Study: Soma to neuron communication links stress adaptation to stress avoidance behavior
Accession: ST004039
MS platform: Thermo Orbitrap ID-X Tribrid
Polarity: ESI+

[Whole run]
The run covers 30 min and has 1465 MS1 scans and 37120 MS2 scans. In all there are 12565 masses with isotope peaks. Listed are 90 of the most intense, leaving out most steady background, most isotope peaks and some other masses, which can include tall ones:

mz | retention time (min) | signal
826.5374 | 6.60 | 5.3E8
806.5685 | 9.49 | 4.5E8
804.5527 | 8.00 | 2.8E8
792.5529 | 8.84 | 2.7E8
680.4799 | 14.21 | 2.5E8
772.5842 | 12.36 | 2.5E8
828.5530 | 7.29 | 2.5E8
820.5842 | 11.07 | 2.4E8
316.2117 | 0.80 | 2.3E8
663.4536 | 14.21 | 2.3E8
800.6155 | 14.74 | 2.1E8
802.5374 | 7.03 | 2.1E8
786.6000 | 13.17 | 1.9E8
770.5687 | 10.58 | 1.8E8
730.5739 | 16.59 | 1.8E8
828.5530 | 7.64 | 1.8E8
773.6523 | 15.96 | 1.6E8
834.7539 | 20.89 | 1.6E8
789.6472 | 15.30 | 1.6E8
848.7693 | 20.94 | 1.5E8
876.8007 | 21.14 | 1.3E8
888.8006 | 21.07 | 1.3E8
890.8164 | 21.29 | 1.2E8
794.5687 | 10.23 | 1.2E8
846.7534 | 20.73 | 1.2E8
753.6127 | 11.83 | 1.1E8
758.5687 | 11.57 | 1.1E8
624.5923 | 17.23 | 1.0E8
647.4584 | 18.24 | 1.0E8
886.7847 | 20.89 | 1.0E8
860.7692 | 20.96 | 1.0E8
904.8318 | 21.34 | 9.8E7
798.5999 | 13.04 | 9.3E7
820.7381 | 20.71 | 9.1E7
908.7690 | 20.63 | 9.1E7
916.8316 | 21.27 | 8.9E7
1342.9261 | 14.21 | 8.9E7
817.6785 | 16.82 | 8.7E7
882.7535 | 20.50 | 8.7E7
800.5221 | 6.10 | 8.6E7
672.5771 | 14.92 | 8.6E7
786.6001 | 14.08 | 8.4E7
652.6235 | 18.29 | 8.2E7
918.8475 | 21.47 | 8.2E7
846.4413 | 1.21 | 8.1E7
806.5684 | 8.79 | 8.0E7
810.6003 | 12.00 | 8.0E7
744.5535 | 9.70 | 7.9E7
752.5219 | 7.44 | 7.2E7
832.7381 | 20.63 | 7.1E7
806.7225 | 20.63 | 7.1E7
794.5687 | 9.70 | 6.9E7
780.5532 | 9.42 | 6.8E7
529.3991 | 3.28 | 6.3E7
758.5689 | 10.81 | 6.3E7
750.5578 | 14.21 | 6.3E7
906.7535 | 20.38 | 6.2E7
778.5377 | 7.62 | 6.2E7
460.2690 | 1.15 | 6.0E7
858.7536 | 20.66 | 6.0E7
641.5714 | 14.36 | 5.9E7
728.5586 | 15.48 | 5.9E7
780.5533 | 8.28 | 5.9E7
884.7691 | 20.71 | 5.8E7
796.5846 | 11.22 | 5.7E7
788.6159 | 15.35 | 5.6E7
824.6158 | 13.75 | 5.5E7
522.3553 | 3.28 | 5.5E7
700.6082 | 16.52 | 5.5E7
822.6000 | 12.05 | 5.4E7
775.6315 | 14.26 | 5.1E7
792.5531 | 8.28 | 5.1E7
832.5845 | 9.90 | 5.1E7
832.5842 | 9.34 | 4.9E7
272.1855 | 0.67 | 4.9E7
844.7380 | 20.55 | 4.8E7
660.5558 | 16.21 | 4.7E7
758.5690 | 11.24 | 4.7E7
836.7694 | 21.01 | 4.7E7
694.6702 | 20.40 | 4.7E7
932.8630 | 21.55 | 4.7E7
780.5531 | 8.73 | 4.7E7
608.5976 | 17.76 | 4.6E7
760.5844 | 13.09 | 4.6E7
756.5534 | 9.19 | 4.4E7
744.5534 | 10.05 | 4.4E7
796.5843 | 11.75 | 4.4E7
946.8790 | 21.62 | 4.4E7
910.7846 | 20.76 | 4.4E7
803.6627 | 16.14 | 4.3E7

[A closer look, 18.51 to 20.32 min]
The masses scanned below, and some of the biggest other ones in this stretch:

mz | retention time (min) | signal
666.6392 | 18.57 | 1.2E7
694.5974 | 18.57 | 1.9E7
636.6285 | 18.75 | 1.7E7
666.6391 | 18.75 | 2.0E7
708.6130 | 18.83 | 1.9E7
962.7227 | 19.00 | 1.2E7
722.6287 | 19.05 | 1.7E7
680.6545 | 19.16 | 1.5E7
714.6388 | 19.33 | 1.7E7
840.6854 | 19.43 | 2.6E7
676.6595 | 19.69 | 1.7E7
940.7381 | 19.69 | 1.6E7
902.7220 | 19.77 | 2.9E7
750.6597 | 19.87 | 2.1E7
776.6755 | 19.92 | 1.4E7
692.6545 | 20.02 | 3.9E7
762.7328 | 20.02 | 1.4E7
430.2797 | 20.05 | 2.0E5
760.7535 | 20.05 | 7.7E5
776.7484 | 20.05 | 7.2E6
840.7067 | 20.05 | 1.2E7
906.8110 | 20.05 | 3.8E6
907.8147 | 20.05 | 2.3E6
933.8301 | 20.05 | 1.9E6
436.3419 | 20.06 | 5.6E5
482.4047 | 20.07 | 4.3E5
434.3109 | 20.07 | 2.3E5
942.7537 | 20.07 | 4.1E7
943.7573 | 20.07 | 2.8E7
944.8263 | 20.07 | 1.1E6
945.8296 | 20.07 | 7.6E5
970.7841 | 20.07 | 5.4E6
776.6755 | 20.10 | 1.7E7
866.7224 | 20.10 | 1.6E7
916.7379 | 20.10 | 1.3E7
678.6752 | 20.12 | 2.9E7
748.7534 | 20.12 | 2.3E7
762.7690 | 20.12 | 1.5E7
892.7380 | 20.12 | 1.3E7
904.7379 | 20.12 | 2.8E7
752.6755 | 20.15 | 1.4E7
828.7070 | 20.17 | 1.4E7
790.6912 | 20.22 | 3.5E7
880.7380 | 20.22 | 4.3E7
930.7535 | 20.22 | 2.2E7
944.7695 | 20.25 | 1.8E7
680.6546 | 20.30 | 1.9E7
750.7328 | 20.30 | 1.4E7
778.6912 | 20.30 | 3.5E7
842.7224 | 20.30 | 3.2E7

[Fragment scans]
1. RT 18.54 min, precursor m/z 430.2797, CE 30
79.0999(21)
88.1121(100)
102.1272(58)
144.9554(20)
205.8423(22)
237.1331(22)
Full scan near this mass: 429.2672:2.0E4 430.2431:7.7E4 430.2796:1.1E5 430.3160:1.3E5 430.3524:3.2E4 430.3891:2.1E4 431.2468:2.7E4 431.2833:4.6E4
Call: Fragments with one fitting formula: 102.1272 C6H16N+, 88.1121 C5H14N+. Formula: undetermined. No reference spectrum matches. The spectrum may be mixed.

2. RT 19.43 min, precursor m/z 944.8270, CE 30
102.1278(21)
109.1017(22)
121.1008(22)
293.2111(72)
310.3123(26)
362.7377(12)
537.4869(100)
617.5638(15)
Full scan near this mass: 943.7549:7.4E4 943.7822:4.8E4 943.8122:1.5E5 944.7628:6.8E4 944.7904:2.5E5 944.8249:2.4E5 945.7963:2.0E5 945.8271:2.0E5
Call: Fragments with one fitting formula: 121.1008 C9H13+, 102.1278 C6H16N+. Formula: undetermined. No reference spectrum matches. The spectrum may be mixed.

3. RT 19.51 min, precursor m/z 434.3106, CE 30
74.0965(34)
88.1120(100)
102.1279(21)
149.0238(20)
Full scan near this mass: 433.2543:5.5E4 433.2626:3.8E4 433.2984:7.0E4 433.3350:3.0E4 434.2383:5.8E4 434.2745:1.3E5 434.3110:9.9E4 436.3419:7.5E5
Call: Best ion formula, uncertain: C22H44NO7+. Another ion of the same compound would help confirm this. (p = 0.78) The spectrum may be mixed.
Peak formulas, by exact mass:
  149.0238: C8H5O3+
  102.1279: C6H16N+
  88.1120: C5H14N+
  74.0965: C4H12N+

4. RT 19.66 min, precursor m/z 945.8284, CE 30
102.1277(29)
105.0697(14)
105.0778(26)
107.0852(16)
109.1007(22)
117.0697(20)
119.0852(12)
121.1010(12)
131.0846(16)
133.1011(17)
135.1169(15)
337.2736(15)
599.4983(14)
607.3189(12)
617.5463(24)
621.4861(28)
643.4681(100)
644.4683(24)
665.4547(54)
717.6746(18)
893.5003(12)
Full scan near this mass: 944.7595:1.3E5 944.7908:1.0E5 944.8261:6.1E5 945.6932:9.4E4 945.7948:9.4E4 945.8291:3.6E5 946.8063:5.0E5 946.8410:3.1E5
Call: Fragments with one fitting formula: 135.1169 C10H15+, 133.1011 C10H13+, 121.1010 C9H13+, 119.0852 C9H11+, 117.0697 C9H9+, 109.1007 C8H13+, 107.0852 C8H11+, 105.0697 C8H9+, 102.1277 C6H16N+. Formula: undetermined. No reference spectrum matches.

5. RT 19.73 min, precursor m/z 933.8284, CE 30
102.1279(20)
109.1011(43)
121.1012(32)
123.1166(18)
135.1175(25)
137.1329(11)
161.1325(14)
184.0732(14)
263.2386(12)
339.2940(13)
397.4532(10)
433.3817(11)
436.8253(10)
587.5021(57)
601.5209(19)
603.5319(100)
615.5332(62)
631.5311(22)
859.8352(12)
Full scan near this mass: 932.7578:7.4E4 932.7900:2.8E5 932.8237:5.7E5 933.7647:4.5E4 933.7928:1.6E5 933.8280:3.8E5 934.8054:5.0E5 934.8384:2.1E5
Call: Fragments with one fitting formula: 161.1325 C12H17+, 123.1166 C9H15+, 121.1012 C9H13+, 109.1011 C8H13+, 102.1279 C6H16N+. Formula: undetermined. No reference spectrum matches.

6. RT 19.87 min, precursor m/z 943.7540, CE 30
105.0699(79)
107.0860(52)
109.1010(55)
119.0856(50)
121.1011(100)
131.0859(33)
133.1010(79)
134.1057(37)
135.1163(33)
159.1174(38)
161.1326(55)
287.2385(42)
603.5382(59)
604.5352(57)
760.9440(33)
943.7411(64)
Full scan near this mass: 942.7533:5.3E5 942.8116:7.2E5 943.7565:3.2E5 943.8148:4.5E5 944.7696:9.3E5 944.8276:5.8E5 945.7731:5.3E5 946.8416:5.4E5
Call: Best ion formula, uncertain: C61H100NO6+. The spectrum may be mixed.

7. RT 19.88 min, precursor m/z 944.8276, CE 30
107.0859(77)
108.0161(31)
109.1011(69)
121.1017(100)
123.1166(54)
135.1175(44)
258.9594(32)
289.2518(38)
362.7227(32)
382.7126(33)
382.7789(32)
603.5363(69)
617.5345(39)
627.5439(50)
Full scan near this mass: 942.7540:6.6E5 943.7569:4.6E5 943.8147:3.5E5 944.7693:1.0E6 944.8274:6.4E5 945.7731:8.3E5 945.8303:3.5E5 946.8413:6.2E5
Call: Best ion formula, uncertain: C59H110NO7+. (p = 0.75) The spectrum may be mixed.
Peak formulas, by exact mass:
  617.5345: C36H73O7+
  289.2518: C20H33O+
  135.1175: C10H15+
  123.1166: C9H15+
  121.1017: C9H13+
  109.1011: C8H13+
  107.0859: C8H11+

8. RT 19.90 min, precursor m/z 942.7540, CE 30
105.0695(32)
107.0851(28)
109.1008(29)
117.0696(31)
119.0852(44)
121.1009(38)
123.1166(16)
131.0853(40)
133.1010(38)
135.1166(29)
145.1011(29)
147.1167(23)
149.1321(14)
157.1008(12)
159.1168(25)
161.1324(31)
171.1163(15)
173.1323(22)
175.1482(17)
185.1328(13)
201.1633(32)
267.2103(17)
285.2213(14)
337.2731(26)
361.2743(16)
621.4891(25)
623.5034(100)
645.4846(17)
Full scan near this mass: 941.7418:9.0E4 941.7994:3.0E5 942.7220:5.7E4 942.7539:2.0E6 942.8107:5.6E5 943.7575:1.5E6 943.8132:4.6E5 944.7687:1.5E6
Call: Composition C61H100NO6+; not identified further. (p = 1.00). Class: Glycerolipids.
Peak formulas, by exact mass:
  645.4846: C43H65O4+
  623.5034: C41H67O4+
  621.4891: C44H63NO+•
  337.2731: C21H37O3+
  285.2213: C20H29O+
  267.2103: C20H27+
  201.1633: C15H21+
  185.1328: C14H17+
  175.1482: C13H19+
  173.1323: C13H17+
  171.1163: C13H15+
  161.1324: C12H17+
  159.1168: C12H15+
  157.1008: C12H13+
  149.1321: C11H17+
  147.1167: C11H15+
  145.1011: C11H13+
  135.1166: C10H15+
  133.1010: C10H13+
  131.0853: C10H11+
  123.1166: C9H15+
  121.1009: C9H13+
  119.0852: C9H11+
  117.0696: C9H9+
  109.1008: C8H13+
  107.0851: C8H11+
  105.0695: C8H9+

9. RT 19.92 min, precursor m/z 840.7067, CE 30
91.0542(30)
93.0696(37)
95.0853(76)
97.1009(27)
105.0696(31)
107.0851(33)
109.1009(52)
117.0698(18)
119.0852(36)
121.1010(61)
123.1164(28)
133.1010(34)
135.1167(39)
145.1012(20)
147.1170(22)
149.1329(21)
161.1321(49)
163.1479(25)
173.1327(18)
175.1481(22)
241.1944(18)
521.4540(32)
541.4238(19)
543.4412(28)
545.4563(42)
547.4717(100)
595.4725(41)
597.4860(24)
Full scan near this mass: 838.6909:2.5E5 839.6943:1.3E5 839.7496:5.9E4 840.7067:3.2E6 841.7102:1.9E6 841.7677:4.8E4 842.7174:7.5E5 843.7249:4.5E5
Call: [M+NH4]+ of TG 50:6, C53H90O6 (rule-based lipid annotation). Only the total of carbons and double bonds is known.
Peak formulas, by exact mass:
  597.4860: C39H65O4+
  595.4725: C39H63O4+
  547.4717: C35H63O4+
  545.4563: C35H61O4+
  543.4412: C35H59O4+
  541.4238: C35H57O4+
  521.4540: C33H61O4+
  241.1944: C18H25+
  175.1481: C13H19+
  173.1327: C13H17+
  163.1479: C12H19+
  161.1321: C12H17+
  149.1329: C11H17+
  147.1170: C11H15+
  145.1012: C11H13+
  135.1167: C10H15+
  133.1010: C10H13+
  123.1164: C9H15+
  121.1010: C9H13+
  119.0852: C9H11+
  117.0698: C9H9+
  109.1009: C8H13+
  107.0851: C8H11+
  105.0696: C8H9+
  97.1009: C7H13+
  95.0853: C7H11+
  93.0696: C7H9+
  91.0542: C7H7+

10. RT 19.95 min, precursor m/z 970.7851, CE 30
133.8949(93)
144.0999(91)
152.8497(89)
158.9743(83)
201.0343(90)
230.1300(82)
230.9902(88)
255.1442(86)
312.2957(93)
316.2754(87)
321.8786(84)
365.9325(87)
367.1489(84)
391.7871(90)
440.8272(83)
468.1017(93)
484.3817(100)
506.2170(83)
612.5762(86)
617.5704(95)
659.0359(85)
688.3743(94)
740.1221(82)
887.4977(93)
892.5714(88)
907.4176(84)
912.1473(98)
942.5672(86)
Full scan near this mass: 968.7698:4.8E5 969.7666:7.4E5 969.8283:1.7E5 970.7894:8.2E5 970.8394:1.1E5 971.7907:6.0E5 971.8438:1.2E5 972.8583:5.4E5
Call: Best ion formula, uncertain: C63H104NO6+. Much of the strong signal is not assigned to this ion.

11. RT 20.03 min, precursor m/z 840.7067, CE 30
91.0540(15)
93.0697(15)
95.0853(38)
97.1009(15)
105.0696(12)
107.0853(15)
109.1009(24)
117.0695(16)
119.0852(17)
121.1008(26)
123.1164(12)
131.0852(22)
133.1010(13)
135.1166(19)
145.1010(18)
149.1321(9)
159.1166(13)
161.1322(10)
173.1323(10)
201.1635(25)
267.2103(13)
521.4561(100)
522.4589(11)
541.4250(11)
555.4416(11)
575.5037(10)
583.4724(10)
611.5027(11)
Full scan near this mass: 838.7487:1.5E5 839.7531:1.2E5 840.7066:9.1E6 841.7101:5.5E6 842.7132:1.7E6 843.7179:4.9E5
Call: C53H94NO6+; most likely C53H90O6 as [M+NH4]+. No structure assigned. (p = 0.97). Class: Glycerolipids.
Peak formulas, by exact mass:
  611.5027: C40H67O4+
  583.4724: C38H63O4+
  575.5037: C37H67O4+
  541.4250: C35H57O4+
  521.4561: C33H61O4+
  267.2103: C20H27+
  201.1635: C15H21+
  173.1323: C13H17+
  161.1322: C12H17+
  159.1166: C12H15+
  149.1321: C11H17+
  145.1010: C11H13+
  135.1166: C10H15+
  133.1010: C10H13+
  131.0852: C10H11+
  123.1164: C9H15+
  121.1008: C9H13+
  119.0852: C9H11+
  117.0695: C9H9+
  109.1009: C8H13+
  107.0853: C8H11+
  105.0696: C8H9+
  97.1009: C7H13+
  95.0853: C7H11+
  93.0697: C7H9+
  91.0540: C7H7+

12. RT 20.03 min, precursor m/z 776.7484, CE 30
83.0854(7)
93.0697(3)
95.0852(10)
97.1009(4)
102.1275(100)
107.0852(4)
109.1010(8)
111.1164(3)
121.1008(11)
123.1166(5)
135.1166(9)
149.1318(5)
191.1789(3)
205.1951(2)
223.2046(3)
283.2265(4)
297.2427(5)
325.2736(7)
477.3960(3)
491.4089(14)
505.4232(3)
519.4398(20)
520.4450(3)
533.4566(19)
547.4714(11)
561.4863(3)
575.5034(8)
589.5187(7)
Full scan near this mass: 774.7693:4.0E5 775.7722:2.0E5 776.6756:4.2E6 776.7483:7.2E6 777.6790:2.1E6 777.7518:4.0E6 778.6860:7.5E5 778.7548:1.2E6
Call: Fragments with one fitting formula: 149.1318 C11H17+, 135.1166 C10H15+, 123.1166 C9H15+, 121.1008 C9H13+, 109.1010 C8H13+, 102.1275 C6H16N+, 95.0852 C7H11+, 83.0854 C6H11+. Formula: undetermined. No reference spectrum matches.

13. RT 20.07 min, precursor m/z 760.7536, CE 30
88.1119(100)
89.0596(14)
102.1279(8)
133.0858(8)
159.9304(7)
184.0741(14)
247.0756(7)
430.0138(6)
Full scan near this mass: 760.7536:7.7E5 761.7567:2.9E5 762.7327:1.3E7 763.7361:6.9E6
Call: Fragments with one fitting formula: 133.0858 C6H13O3+, 102.1279 C6H16N+, 89.0596 C4H9O2+, 88.1119 C5H14N+. Formula: undetermined. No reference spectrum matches.

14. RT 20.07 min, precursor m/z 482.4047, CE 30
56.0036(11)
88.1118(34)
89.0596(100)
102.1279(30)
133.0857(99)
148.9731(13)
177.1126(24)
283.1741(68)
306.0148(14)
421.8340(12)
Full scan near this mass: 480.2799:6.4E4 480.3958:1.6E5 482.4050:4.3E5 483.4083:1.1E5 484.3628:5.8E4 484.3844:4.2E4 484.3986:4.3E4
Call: Composition C25H56NO7+; not identified further. (p = 0.98). Class: Organooxygen compounds.
Peak formulas, by exact mass:
  283.1741: C12H27O7+

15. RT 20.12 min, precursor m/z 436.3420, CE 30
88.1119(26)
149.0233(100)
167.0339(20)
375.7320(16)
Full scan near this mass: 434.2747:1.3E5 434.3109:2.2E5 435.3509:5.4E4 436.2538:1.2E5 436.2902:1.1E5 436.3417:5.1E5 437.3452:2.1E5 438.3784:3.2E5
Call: Composition C26H46NO4+; not identified further. (p = 0.98). Class: Benzene and substituted derivatives.
Peak formulas, by exact mass:
  167.0339: C8H7O4+
  149.0233: C8H5O3+

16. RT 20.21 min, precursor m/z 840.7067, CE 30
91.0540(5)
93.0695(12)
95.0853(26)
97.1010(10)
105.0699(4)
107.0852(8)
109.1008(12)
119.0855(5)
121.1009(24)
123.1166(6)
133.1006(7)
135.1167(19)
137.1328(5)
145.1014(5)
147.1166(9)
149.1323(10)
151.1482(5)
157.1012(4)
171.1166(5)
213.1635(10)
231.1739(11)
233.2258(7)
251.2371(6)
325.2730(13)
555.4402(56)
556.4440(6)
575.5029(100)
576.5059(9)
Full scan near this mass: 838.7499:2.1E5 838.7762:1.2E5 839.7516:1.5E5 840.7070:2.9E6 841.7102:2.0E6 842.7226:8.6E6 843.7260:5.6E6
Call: Best ion formula, uncertain: C53H94NO6+.
Peak formulas, by exact mass:
  575.5029: C37H67O4+
  555.4402: C36H59O4+
  325.2730: C20H37O3+
  251.2371: C17H31O+
  233.2258: C17H29+
  231.1739: C16H23O+
  213.1635: C16H21+
  171.1166: C13H15+
  157.1012: C12H13+
  151.1482: C11H19+
  149.1323: C11H17+
  147.1166: C11H15+
  145.1014: C11H13+
  137.1328: C10H17+
  135.1167: C10H15+
  133.1006: C10H13+
  123.1166: C9H15+
  121.1009: C9H13+
  119.0855: C9H11+
  109.1008: C8H13+
  107.0852: C8H11+
  105.0699: C8H9+
  97.1010: C7H13+
  95.0853: C7H11+
  93.0695: C7H9+
  91.0540: C7H7+

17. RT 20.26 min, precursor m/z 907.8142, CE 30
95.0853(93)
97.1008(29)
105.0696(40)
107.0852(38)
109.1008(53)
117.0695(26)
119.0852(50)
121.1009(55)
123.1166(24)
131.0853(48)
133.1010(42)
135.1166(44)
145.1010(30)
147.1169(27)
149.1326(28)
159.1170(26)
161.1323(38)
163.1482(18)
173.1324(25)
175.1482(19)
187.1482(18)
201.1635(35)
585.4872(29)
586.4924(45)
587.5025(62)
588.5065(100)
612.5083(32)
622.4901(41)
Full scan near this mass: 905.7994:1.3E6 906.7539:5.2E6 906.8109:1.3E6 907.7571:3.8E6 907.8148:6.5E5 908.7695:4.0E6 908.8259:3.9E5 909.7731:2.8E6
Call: Fragments with one fitting formula: 173.1324 C13H17+, 163.1482 C12H19+, 161.1323 C12H17+, 149.1326 C11H17+, 147.1169 C11H15+, 145.1010 C11H13+, 135.1166 C10H15+, 133.1010 C10H13+, 131.0853 C10H11+, 123.1166 C9H15+, 121.1009 C9H13+, 119.0852 C9H11+, 117.0695 C9H9+, 109.1008 C8H13+, 107.0852 C8H11+, 105.0696 C8H9+, 97.1008 C7H13+, 95.0853 C7H11+. Formula: undetermined. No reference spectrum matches. The spectrum may be mixed.

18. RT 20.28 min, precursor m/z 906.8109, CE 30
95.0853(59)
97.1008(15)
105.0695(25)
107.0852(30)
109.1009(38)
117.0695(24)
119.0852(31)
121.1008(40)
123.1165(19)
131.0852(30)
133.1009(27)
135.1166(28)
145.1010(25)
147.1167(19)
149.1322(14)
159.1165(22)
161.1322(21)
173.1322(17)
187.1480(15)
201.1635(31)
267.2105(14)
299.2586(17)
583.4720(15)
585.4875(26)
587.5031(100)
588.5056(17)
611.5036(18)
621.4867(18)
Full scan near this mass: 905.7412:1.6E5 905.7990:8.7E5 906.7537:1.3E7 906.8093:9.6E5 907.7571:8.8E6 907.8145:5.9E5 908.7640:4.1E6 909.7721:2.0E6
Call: Fragments with one fitting formula: 173.1322 C13H17+, 161.1322 C12H17+, 159.1165 C12H15+, 149.1322 C11H17+, 147.1167 C11H15+, 145.1010 C11H13+, 135.1166 C10H15+, 133.1009 C10H13+, 131.0852 C10H11+, 123.1165 C9H15+, 121.1008 C9H13+, 119.0852 C9H11+, 117.0695 C9H9+, 109.1009 C8H13+, 107.0852 C8H11+, 105.0695 C8H9+, 97.1008 C7H13+, 95.0853 C7H11+. Formula: undetermined. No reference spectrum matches. The spectrum may be mixed.

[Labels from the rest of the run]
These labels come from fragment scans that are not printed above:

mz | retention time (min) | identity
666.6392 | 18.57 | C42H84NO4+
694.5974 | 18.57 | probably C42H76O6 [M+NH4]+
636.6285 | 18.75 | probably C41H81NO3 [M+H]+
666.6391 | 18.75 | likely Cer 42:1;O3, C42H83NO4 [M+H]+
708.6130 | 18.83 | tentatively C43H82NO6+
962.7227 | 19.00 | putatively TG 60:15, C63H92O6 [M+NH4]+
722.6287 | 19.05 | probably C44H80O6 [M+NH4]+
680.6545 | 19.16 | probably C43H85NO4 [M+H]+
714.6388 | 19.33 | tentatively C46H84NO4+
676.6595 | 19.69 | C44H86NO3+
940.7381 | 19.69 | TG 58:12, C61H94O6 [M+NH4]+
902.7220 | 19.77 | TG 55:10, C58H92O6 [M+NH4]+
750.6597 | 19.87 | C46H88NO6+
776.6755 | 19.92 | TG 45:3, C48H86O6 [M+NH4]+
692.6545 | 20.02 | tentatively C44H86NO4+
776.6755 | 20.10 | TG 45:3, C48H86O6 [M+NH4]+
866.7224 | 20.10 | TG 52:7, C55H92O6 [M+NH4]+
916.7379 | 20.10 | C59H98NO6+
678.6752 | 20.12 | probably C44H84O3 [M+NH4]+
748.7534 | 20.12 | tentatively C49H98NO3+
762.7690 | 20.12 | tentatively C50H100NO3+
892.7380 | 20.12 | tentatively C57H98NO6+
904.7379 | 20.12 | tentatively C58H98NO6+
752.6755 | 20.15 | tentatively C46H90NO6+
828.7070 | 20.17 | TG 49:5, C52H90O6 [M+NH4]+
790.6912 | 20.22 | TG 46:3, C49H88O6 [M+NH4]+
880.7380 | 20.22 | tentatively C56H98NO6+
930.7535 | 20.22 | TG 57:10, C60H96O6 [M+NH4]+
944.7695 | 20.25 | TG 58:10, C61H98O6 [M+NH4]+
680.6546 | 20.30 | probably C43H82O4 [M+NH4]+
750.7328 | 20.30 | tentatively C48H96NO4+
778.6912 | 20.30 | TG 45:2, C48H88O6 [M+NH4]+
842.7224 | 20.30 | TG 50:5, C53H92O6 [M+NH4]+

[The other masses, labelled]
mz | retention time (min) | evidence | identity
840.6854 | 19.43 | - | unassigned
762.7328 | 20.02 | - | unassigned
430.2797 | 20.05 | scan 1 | unassigned
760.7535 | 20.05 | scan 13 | unassigned
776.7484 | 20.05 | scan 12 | unassigned
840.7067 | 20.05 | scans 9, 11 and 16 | TG 50:6, C53H90O6 [M+NH4]+
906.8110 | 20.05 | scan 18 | unassigned
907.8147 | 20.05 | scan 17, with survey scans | probably an isotope peak of 906.8110
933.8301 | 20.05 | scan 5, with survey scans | probably an isotope peak of 932.8268
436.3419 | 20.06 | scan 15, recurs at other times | C26H46NO4+ (perhaps background, or a peak's tail)
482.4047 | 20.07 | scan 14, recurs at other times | C25H56NO7+ (perhaps background, or a peak's tail)
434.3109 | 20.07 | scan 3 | tentatively C22H44NO7+ (the spectrum may be mixed)
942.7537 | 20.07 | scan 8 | C61H100NO6+
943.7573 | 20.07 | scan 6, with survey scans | probably an isotope peak of 942.7537
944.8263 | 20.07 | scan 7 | tentatively C59H110NO7+ (the spectrum may be mixed)
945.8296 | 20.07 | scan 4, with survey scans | probably an isotope peak of 944.8263
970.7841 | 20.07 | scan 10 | tentatively C63H104NO6+ (the spectrum may be mixed)